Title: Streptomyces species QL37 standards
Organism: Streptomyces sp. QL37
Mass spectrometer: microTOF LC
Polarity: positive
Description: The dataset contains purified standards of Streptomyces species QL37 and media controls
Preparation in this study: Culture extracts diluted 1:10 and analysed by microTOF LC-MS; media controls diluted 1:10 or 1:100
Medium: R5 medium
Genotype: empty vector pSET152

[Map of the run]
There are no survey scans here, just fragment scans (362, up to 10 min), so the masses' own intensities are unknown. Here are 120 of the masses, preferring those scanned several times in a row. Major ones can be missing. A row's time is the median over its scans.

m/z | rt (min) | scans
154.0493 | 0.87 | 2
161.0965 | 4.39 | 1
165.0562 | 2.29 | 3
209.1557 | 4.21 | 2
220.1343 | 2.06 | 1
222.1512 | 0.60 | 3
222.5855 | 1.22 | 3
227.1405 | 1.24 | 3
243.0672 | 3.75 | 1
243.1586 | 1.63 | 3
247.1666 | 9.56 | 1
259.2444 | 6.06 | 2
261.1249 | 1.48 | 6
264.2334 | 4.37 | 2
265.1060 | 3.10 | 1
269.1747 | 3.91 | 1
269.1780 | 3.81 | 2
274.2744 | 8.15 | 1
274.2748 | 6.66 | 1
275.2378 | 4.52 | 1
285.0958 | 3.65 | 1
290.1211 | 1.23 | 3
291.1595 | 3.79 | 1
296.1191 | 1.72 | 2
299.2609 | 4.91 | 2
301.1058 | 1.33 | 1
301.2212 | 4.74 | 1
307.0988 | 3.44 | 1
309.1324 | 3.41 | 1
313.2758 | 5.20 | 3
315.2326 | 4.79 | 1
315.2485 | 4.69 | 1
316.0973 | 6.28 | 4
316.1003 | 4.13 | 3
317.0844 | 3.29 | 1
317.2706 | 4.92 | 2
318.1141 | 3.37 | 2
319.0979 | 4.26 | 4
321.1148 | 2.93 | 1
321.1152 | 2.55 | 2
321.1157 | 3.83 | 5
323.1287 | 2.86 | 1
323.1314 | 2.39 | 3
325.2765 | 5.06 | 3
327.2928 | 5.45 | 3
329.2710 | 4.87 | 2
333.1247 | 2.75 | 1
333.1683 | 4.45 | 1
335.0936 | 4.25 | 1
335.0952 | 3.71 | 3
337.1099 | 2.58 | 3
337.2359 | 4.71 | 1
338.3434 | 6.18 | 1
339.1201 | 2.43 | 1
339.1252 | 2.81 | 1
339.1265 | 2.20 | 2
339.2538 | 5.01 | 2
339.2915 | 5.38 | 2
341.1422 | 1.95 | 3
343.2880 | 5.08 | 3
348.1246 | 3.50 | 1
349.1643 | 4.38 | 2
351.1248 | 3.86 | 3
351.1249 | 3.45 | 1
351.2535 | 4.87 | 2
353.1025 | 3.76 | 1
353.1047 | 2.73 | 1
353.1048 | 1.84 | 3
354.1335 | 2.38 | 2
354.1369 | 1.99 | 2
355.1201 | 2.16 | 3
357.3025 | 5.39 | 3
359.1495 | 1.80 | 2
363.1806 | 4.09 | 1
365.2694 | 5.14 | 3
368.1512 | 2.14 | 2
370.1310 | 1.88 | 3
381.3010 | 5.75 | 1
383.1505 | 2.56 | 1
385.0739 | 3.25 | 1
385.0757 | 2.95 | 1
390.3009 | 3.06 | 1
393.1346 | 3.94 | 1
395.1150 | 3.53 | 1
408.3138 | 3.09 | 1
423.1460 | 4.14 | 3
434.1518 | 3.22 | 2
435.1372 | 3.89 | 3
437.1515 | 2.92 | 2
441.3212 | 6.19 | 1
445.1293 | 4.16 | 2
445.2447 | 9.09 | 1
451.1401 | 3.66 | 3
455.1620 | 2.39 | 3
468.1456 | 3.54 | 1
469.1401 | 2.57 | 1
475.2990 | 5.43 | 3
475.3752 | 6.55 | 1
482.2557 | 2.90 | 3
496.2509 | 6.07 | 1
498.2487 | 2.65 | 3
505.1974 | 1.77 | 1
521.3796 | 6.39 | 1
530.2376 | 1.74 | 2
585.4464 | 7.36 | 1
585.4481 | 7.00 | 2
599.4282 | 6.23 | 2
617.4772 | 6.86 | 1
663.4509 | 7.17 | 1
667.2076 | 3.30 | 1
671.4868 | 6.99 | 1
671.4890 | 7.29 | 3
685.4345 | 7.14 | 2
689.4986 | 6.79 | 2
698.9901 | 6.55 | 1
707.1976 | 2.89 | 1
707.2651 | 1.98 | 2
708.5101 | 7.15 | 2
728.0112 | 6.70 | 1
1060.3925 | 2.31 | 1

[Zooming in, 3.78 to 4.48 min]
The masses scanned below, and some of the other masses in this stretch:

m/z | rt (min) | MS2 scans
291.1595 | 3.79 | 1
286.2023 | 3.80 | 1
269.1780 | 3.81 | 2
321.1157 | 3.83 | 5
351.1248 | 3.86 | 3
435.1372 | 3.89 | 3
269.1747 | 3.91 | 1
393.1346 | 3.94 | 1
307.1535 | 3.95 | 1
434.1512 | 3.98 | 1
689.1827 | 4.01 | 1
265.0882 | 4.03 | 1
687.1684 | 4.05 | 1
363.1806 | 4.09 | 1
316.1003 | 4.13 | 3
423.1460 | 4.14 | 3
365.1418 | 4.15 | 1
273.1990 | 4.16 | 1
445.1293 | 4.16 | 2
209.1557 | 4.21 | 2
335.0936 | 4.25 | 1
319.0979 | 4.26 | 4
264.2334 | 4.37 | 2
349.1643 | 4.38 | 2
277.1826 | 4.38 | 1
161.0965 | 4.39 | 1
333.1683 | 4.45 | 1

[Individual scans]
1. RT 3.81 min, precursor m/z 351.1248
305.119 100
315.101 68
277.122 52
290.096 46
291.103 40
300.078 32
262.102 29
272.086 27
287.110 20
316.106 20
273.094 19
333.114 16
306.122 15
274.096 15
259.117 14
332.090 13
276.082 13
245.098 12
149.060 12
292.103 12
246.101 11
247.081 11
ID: Likely formula C21H18O5 ([M+H]+, ion C21H19O5+). (p = 0.86).
Annotated peaks:
  149.060 C9H9O2+
  245.098 C18H13O+
  273.094 C19H13O2+ loss of C2H6O3
  277.122 C19H17O2+ loss of C2H2O3
  287.110 C20H15O2+ loss of CH2O2 + H2O
  291.103 C19H15O3+ loss of C2H4O2
  305.119 C20H17O3+ loss of CH2O2
  315.101 C21H15O3+ loss of 2 H2O
  333.114 C21H17O4+ loss of H2O

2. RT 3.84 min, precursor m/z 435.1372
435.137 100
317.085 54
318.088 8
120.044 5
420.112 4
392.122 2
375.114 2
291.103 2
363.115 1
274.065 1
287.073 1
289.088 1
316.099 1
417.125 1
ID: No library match. Ranked ion formulas (unconfirmed): C27H19N2O4+ 0.32; C15H23N4O11+ 0.32.

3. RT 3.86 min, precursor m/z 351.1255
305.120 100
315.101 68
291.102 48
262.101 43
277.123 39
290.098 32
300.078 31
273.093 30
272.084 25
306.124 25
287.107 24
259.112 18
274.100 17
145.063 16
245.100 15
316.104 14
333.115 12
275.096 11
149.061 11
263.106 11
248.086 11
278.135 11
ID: Likely formula C21H18O5 ([M+H]+, ion C21H19O5+). (p = 0.86).
Annotated peaks:
  145.063 C10H9O+
  149.061 C9H9O2+
  259.112 C19H15O+ loss of C2H4O4
  273.093 C19H13O2+ loss of C2H6O3
  277.123 C19H17O2+ loss of C2H2O3
  287.107 C20H15O2+ loss of CH2O2 + H2O
  291.102 C19H15O3+ loss of C2H4O2
  305.120 C20H17O3+ loss of CH2O2
  315.101 C21H15O3+ loss of 2 H2O
  333.115 C21H17O4+ loss of H2O

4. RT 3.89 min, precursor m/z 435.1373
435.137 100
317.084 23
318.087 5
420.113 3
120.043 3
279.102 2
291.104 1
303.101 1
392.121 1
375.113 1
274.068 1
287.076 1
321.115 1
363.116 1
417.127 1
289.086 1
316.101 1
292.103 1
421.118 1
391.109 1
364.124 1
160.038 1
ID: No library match. Ranked ion formulas (unconfirmed): C15H23N4O11+ 0.36.

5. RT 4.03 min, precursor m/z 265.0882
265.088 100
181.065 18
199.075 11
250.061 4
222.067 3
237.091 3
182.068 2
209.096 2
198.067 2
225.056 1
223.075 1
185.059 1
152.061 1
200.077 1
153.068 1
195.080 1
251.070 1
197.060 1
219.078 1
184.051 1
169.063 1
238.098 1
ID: Probably not a sample metabolite as such: calcium adduct ion, CaC11H17N2O3+. (p = 0.69)

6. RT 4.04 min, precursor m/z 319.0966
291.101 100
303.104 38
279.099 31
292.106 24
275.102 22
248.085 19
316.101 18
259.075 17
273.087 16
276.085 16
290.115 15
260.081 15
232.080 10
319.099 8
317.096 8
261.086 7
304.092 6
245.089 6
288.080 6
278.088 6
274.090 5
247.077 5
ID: Ion formula probably C20H15O4+. This scan alone may not settle the call. (p = 0.72).
Annotated peaks:
  247.077 C17H11O2+ loss of C3H4O2
  259.075 C18H11O2+ loss of C2H4O2
  291.101 C19H15O3+ loss of CO

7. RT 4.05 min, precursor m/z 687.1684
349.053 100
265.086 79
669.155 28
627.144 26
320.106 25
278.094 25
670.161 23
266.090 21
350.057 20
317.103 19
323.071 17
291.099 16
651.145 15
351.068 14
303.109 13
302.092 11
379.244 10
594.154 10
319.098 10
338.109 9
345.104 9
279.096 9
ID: Likely formula C40H30O9S ([M+H]+, ion C40H31O9S+). This scan alone may not settle the call. (p = 0.74).
Annotated peaks:
  291.099 C19H15O3+
  627.144 C38H27O7S+ loss of C2H4O2
  651.145 C40H27O7S+ loss of 2 H2O
  669.155 C40H29O8S+ loss of H2O

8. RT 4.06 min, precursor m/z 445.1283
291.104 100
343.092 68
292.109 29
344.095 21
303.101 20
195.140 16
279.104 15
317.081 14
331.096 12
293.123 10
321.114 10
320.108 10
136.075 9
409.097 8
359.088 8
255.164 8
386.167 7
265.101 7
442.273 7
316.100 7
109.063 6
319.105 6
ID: Ion formula probably C24H22NaO7+. Another ion of the same compound would help confirm this. (p = 0.79).
Annotated peaks:
  109.063 C5H10NaO+
  279.104 C18H15O3+
  291.104 C19H15O3+
  321.114 C20H17O4+
  343.092 C20H16NaO4+

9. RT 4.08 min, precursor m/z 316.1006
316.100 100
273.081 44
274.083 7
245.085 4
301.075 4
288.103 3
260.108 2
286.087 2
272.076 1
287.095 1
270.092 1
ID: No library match. Ranked ion formulas (unconfirmed): C17H15FNO4+ 0.33; C20H14NO3+ 0.25.

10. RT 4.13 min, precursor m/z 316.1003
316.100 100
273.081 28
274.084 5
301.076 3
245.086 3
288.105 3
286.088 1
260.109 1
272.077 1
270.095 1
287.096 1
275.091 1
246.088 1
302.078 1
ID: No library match. Ranked ion formulas (unconfirmed): C17H15FNO4+ 0.68; C20H14NO3+ 0.31. Top candidate: [M+H]+ of C17H14FNO4. If C17H15FNO4+: fragments: 288.105 C16H15FNO3+, 286.088 C16H13FNO3+, 260.109 C15H15FNO2+.

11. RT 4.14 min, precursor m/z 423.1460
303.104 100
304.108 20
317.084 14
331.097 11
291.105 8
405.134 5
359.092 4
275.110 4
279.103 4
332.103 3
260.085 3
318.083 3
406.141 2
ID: Likely formula C24H22O7 ([M+H]+, ion C24H23O7+). (p = 0.83).
Annotated peaks:
  303.104 C20H15O3+
  317.084 C20H13O4+
  331.097 C21H15O4+ loss of C3H8O3
  359.092 C22H15O5+
  405.134 C24H21O6+ loss of H2O

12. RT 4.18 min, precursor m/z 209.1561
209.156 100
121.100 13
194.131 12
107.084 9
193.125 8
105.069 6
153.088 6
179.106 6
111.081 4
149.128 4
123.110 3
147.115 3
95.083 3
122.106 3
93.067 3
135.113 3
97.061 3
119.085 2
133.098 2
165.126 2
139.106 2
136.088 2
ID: Ion formula probably C13H21O2+. This scan alone may not settle the call. (p = 0.85).
Annotated peaks:
  105.069 C8H9+
  107.084 C8H11+
  111.081 C7H11O+ loss of C6H10O
  119.085 C9H11+ loss of C4H10O2
  121.100 C9H13+ loss of C4H8O2
  147.115 C11H15+ loss of C2H6O2
  165.126 C11H17O+ loss of C2H4O
  179.106 C11H15O2+ loss of C2H6
  209.156 C13H21O2+ precursor
Structure candidates for C13H20O2 [M+H]+, most likely first:
  0.20 CC(=O)C=CC12OC1(C)CCCC2(C)C
  0.08 CC(=O)OC1CC(C)C2C=CCC2C1C
  0.07 CC(=O)OC1CC(C)C2CC=CC2C1C
  0.65 not listed

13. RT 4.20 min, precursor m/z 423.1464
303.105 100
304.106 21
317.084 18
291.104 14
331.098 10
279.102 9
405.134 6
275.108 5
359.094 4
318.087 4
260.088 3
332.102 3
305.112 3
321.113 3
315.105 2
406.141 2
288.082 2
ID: Likely formula C24H22O7 ([M+H]+, ion C24H23O7+). (p = 0.83).
Annotated peaks:
  275.108 C19H15O2+
  279.102 C18H15O3+
  291.104 C19H15O3+
  303.105 C20H15O3+
  317.084 C20H13O4+
  331.098 C21H15O4+ loss of C3H8O3
  359.094 C22H15O5+
  405.134 C24H21O6+ loss of H2O

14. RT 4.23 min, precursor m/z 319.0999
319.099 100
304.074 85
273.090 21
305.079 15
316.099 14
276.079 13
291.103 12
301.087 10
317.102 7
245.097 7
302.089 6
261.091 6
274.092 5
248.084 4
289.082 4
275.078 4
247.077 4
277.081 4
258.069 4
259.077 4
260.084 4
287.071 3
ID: Composition C20H15O4+; not identified further. (p = 1.00).
Annotated peaks:
  245.097 C18H13O+ loss of C2H2O3
  247.077 C17H11O2+ loss of C3H4O2
  259.077 C18H11O2+ loss of C2H4O2
  261.091 C18H13O2+ loss of C2H2O2
  273.090 C19H13O2+ loss of CH2O2
  291.103 C19H15O3+ loss of CO
  301.087 C20H13O3+ loss of H2O
  319.099 C20H15O4+ precursor

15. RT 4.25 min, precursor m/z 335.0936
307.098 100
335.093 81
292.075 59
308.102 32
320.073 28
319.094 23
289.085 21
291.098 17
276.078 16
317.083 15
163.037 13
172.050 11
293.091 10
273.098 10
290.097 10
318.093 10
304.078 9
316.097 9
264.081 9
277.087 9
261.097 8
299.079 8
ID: Likely formula C20H14O5 ([M+H]+, ion C20H15O5+). (p = 0.74).
Annotated peaks:
  163.037 C9H7O3+
  277.087 C18H13O3+ loss of C2H2O2
  289.085 C19H13O3+ loss of CH2O2
  291.098 C19H15O3+ loss of CO2
  307.098 C19H15O4+ loss of CO
  317.083 C20H13O4+ loss of H2O
  335.093 C20H15O5+ precursor

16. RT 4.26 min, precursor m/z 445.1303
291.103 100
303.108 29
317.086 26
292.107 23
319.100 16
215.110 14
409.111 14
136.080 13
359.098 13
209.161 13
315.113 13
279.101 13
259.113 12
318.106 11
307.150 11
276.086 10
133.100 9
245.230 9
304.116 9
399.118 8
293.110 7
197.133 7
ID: Comes out with scan 11, and together they fit one molecule, C24H22O7, as [M+H]+ there and [M+Na]+ here. So this ion is probably C24H22NaO7+.

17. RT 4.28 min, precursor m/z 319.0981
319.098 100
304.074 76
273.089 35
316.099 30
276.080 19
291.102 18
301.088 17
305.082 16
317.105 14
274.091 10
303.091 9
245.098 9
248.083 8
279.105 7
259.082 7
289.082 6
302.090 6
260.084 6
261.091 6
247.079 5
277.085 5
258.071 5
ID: Likely formula C20H14O4 ([M+H]+, ion C20H15O4+). (p = 0.79).
Annotated peaks:
  245.098 C18H13O+ loss of C2H2O3
  261.091 C18H13O2+ loss of C2H2O2
  273.089 C19H13O2+ loss of CH2O2
  291.102 C19H15O3+ loss of CO
  301.088 C20H13O3+ loss of H2O
  305.082 C19H13O4+ loss of CH2
  319.098 C20H15O4+ precursor

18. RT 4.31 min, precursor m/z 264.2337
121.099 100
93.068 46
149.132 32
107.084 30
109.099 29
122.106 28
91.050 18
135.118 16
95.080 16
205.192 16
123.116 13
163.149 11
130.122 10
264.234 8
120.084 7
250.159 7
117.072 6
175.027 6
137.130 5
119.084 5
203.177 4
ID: Ion formula probably C17H30NO+. This scan alone may not settle the call. (p = 0.73).
Annotated peaks:
  107.084 C8H11+
  119.084 C9H11+
  121.099 C9H13+
  123.116 C9H15+
  130.122 C7H16NO+
  135.118 C10H15+
  149.132 C11H17+
  163.149 C12H19+
  203.177 C15H23+ loss of C2H7NO
  264.234 C17H30NO+ precursor

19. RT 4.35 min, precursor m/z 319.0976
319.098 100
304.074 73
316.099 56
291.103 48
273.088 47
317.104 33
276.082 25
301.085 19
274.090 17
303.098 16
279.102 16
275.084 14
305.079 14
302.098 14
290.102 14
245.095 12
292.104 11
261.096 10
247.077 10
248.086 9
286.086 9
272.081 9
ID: Ion formula probably C20H15O4+. This scan alone may not settle the call. (p = 0.76).
Annotated peaks:
  245.095 C18H13O+ loss of C2H2O3
  247.077 C17H11O2+ loss of C3H4O2
  273.088 C19H13O2+ loss of CH2O2
  291.103 C19H15O3+ loss of CO
  301.085 C20H13O3+ loss of H2O
  319.098 C20H15O4+ precursor

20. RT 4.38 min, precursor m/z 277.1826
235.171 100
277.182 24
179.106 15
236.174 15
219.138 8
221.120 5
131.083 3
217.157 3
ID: Likely formula C17H24O3 ([M+H]+, ion C17H25O3+). (p = 0.72).
Annotated peaks:
  179.106 C11H15O2+ loss of C6H10O
  219.138 C14H19O2+ loss of C3H6O
  235.171 C15H23O2+ loss of C2H2O
  277.182 C17H25O3+ precursor
Structure candidates for C17H24O3 [M+H]+, most likely first:
  0.09 (3,6-ditert-butyl-2-formylphenyl) acetate, CC(=O)Oc1c(C(C)(C)C)ccc(C(C)(C)C)c1C=O
  0.04 (2,6-ditert-butyl-4-formylphenyl) acetate, CC(=O)Oc1c(C(C)(C)C)cc(C=O)cc1C(C)(C)C
  0.03 CC(=O)OC=C1C=C(C(C)(C)C)C(=O)C(C(C)(C)C)=C1
  0.84 not listed

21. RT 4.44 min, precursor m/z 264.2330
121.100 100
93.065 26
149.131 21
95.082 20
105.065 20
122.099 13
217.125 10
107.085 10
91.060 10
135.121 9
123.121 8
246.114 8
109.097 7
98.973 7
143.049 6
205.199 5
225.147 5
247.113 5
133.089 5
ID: Ion formula probably C17H30NO+. (p = 0.75).
Annotated peaks:
  107.085 C8H11+
  121.100 C9H13+
  149.131 C11H17+

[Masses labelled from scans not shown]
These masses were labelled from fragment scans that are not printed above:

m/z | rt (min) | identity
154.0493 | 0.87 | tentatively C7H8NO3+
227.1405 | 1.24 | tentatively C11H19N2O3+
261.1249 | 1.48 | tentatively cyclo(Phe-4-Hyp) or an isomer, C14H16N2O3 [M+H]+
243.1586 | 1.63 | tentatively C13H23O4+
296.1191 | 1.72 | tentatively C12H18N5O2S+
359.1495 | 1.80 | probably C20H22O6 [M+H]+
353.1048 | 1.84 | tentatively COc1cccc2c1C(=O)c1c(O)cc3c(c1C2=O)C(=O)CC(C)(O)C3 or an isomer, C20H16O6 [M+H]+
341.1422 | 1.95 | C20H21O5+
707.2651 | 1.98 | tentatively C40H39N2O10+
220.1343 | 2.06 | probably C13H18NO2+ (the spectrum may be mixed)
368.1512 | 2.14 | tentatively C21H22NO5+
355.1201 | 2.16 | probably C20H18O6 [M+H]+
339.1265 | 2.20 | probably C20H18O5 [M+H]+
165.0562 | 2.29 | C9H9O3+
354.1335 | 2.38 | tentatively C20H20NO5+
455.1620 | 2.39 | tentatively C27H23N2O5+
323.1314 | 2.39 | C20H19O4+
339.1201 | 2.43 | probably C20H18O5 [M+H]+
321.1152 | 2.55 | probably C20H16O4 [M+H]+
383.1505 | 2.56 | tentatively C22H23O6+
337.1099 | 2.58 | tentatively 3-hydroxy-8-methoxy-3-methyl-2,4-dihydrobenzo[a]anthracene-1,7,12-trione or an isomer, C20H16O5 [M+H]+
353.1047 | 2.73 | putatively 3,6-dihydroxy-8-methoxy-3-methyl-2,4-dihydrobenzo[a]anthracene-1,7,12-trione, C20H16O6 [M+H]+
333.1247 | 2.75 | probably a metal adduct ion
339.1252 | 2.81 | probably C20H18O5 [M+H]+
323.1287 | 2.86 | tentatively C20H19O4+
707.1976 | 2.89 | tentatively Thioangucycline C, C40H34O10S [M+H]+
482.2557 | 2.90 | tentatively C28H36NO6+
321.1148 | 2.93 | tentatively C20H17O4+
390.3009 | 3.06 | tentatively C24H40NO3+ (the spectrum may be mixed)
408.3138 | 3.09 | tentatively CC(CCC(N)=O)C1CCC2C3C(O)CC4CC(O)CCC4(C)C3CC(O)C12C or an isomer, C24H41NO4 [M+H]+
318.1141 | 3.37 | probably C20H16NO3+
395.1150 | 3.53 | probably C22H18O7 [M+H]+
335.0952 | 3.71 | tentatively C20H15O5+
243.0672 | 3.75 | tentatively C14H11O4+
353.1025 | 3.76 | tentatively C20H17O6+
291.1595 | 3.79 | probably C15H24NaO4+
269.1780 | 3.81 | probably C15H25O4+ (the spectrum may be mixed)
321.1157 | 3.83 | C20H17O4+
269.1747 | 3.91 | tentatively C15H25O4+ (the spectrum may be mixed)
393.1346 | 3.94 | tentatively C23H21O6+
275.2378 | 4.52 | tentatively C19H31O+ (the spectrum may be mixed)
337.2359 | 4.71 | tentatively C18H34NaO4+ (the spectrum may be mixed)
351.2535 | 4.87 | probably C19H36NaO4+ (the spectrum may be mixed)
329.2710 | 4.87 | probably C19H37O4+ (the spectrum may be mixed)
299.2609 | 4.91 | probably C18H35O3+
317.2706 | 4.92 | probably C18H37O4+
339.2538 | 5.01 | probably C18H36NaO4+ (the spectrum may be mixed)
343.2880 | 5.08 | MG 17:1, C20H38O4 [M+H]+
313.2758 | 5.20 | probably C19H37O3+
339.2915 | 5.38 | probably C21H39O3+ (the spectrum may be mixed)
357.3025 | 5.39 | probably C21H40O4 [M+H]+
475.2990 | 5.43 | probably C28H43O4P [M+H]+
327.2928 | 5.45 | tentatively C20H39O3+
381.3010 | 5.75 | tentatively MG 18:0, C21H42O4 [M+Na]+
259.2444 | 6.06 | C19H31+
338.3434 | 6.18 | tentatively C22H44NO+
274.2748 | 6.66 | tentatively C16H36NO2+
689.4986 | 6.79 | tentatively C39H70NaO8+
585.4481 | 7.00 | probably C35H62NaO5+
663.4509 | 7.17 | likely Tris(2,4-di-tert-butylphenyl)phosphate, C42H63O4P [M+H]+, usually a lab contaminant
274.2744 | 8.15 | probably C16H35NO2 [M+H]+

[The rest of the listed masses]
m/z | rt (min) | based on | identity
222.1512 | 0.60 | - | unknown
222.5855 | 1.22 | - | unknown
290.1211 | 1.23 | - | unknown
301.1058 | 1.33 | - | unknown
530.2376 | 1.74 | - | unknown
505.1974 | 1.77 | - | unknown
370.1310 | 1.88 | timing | probably [M+NH4]+ of the molecule that gives 353.1048 (C20H16O6)
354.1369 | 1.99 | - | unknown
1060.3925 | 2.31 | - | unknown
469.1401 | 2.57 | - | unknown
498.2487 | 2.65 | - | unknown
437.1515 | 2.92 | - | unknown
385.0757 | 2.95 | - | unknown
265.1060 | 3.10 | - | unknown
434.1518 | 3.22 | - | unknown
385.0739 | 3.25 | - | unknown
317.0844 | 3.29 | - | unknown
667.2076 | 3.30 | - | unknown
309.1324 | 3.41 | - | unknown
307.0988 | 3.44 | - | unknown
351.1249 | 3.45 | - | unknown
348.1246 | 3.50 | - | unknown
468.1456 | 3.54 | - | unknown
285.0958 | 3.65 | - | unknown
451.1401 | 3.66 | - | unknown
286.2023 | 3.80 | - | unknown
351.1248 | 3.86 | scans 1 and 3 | probably C21H18O5 [M+H]+
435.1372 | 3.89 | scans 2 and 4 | unknown
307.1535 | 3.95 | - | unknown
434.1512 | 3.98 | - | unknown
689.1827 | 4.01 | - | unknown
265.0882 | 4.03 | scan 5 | probably a calcium adduct ion
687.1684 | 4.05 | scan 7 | probably C40H30O9S [M+H]+
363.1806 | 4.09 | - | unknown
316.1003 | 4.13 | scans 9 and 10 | unknown
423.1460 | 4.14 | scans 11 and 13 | probably C24H22O7 [M+H]+
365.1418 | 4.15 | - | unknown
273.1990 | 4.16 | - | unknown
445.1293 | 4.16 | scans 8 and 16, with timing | probably [M+Na]+ of the molecule that gives 423.1460 (C24H22O7)
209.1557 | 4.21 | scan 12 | tentatively C13H21O2+
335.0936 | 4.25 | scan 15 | probably C20H14O5 [M+H]+
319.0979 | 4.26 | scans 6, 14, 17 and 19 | probably C20H14O4 [M+H]+
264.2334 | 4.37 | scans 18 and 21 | tentatively C17H30NO+
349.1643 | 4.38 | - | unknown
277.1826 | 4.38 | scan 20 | probably C17H24O3 [M+H]+
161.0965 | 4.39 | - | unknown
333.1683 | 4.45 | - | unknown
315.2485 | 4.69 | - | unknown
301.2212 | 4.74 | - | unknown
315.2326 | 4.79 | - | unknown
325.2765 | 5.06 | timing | probably [M+H-H2O]+ of the molecule that gives 343.2880 (MG 17:1)
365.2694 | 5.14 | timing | probably [M+Na]+ of the molecule that gives 343.2880 (MG 17:1)
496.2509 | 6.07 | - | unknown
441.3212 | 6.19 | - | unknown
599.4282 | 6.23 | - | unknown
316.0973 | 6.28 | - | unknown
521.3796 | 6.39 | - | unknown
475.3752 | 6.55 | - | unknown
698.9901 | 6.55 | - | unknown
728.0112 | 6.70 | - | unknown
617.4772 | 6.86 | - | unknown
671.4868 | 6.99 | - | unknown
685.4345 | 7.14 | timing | probably [M+Na]+ of the molecule that gives 663.4509 (likely Tris(2,4-di-tert-butylphenyl)phosphate), usually a lab contaminant
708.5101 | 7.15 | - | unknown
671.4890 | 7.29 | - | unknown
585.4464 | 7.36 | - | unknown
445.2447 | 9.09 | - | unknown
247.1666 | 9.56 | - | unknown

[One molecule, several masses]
- At 1.84 min, 2 masses probably come from one molecule, tentatively COc1cccc2c1C(=O)c1c(O)cc3c(c1C2=O)C(=O)CC(C)(O)C3 or an isomer (C20H16O6): 353.1048 [M+H]+ and 370.1310 [M+NH4]+.
- At 4.14 min, 2 masses probably come from one molecule, C24H22O7: 423.1460 [M+H]+ and 445.1293 [M+Na]+.
- At 5.08 min, 3 masses probably come from one molecule, MG 17:1 (C20H38O4): 343.2880 [M+H]+, 365.2694 [M+Na]+ and 325.2765 [M+H-H2O]+.
- At 7.17 min, 2 masses probably come from one molecule, likely Tris(2,4-di-tert-butylphenyl)phosphate (C42H63O4P), usually a lab contaminant: 663.4509 [M+H]+ and 685.4345 [M+Na]+.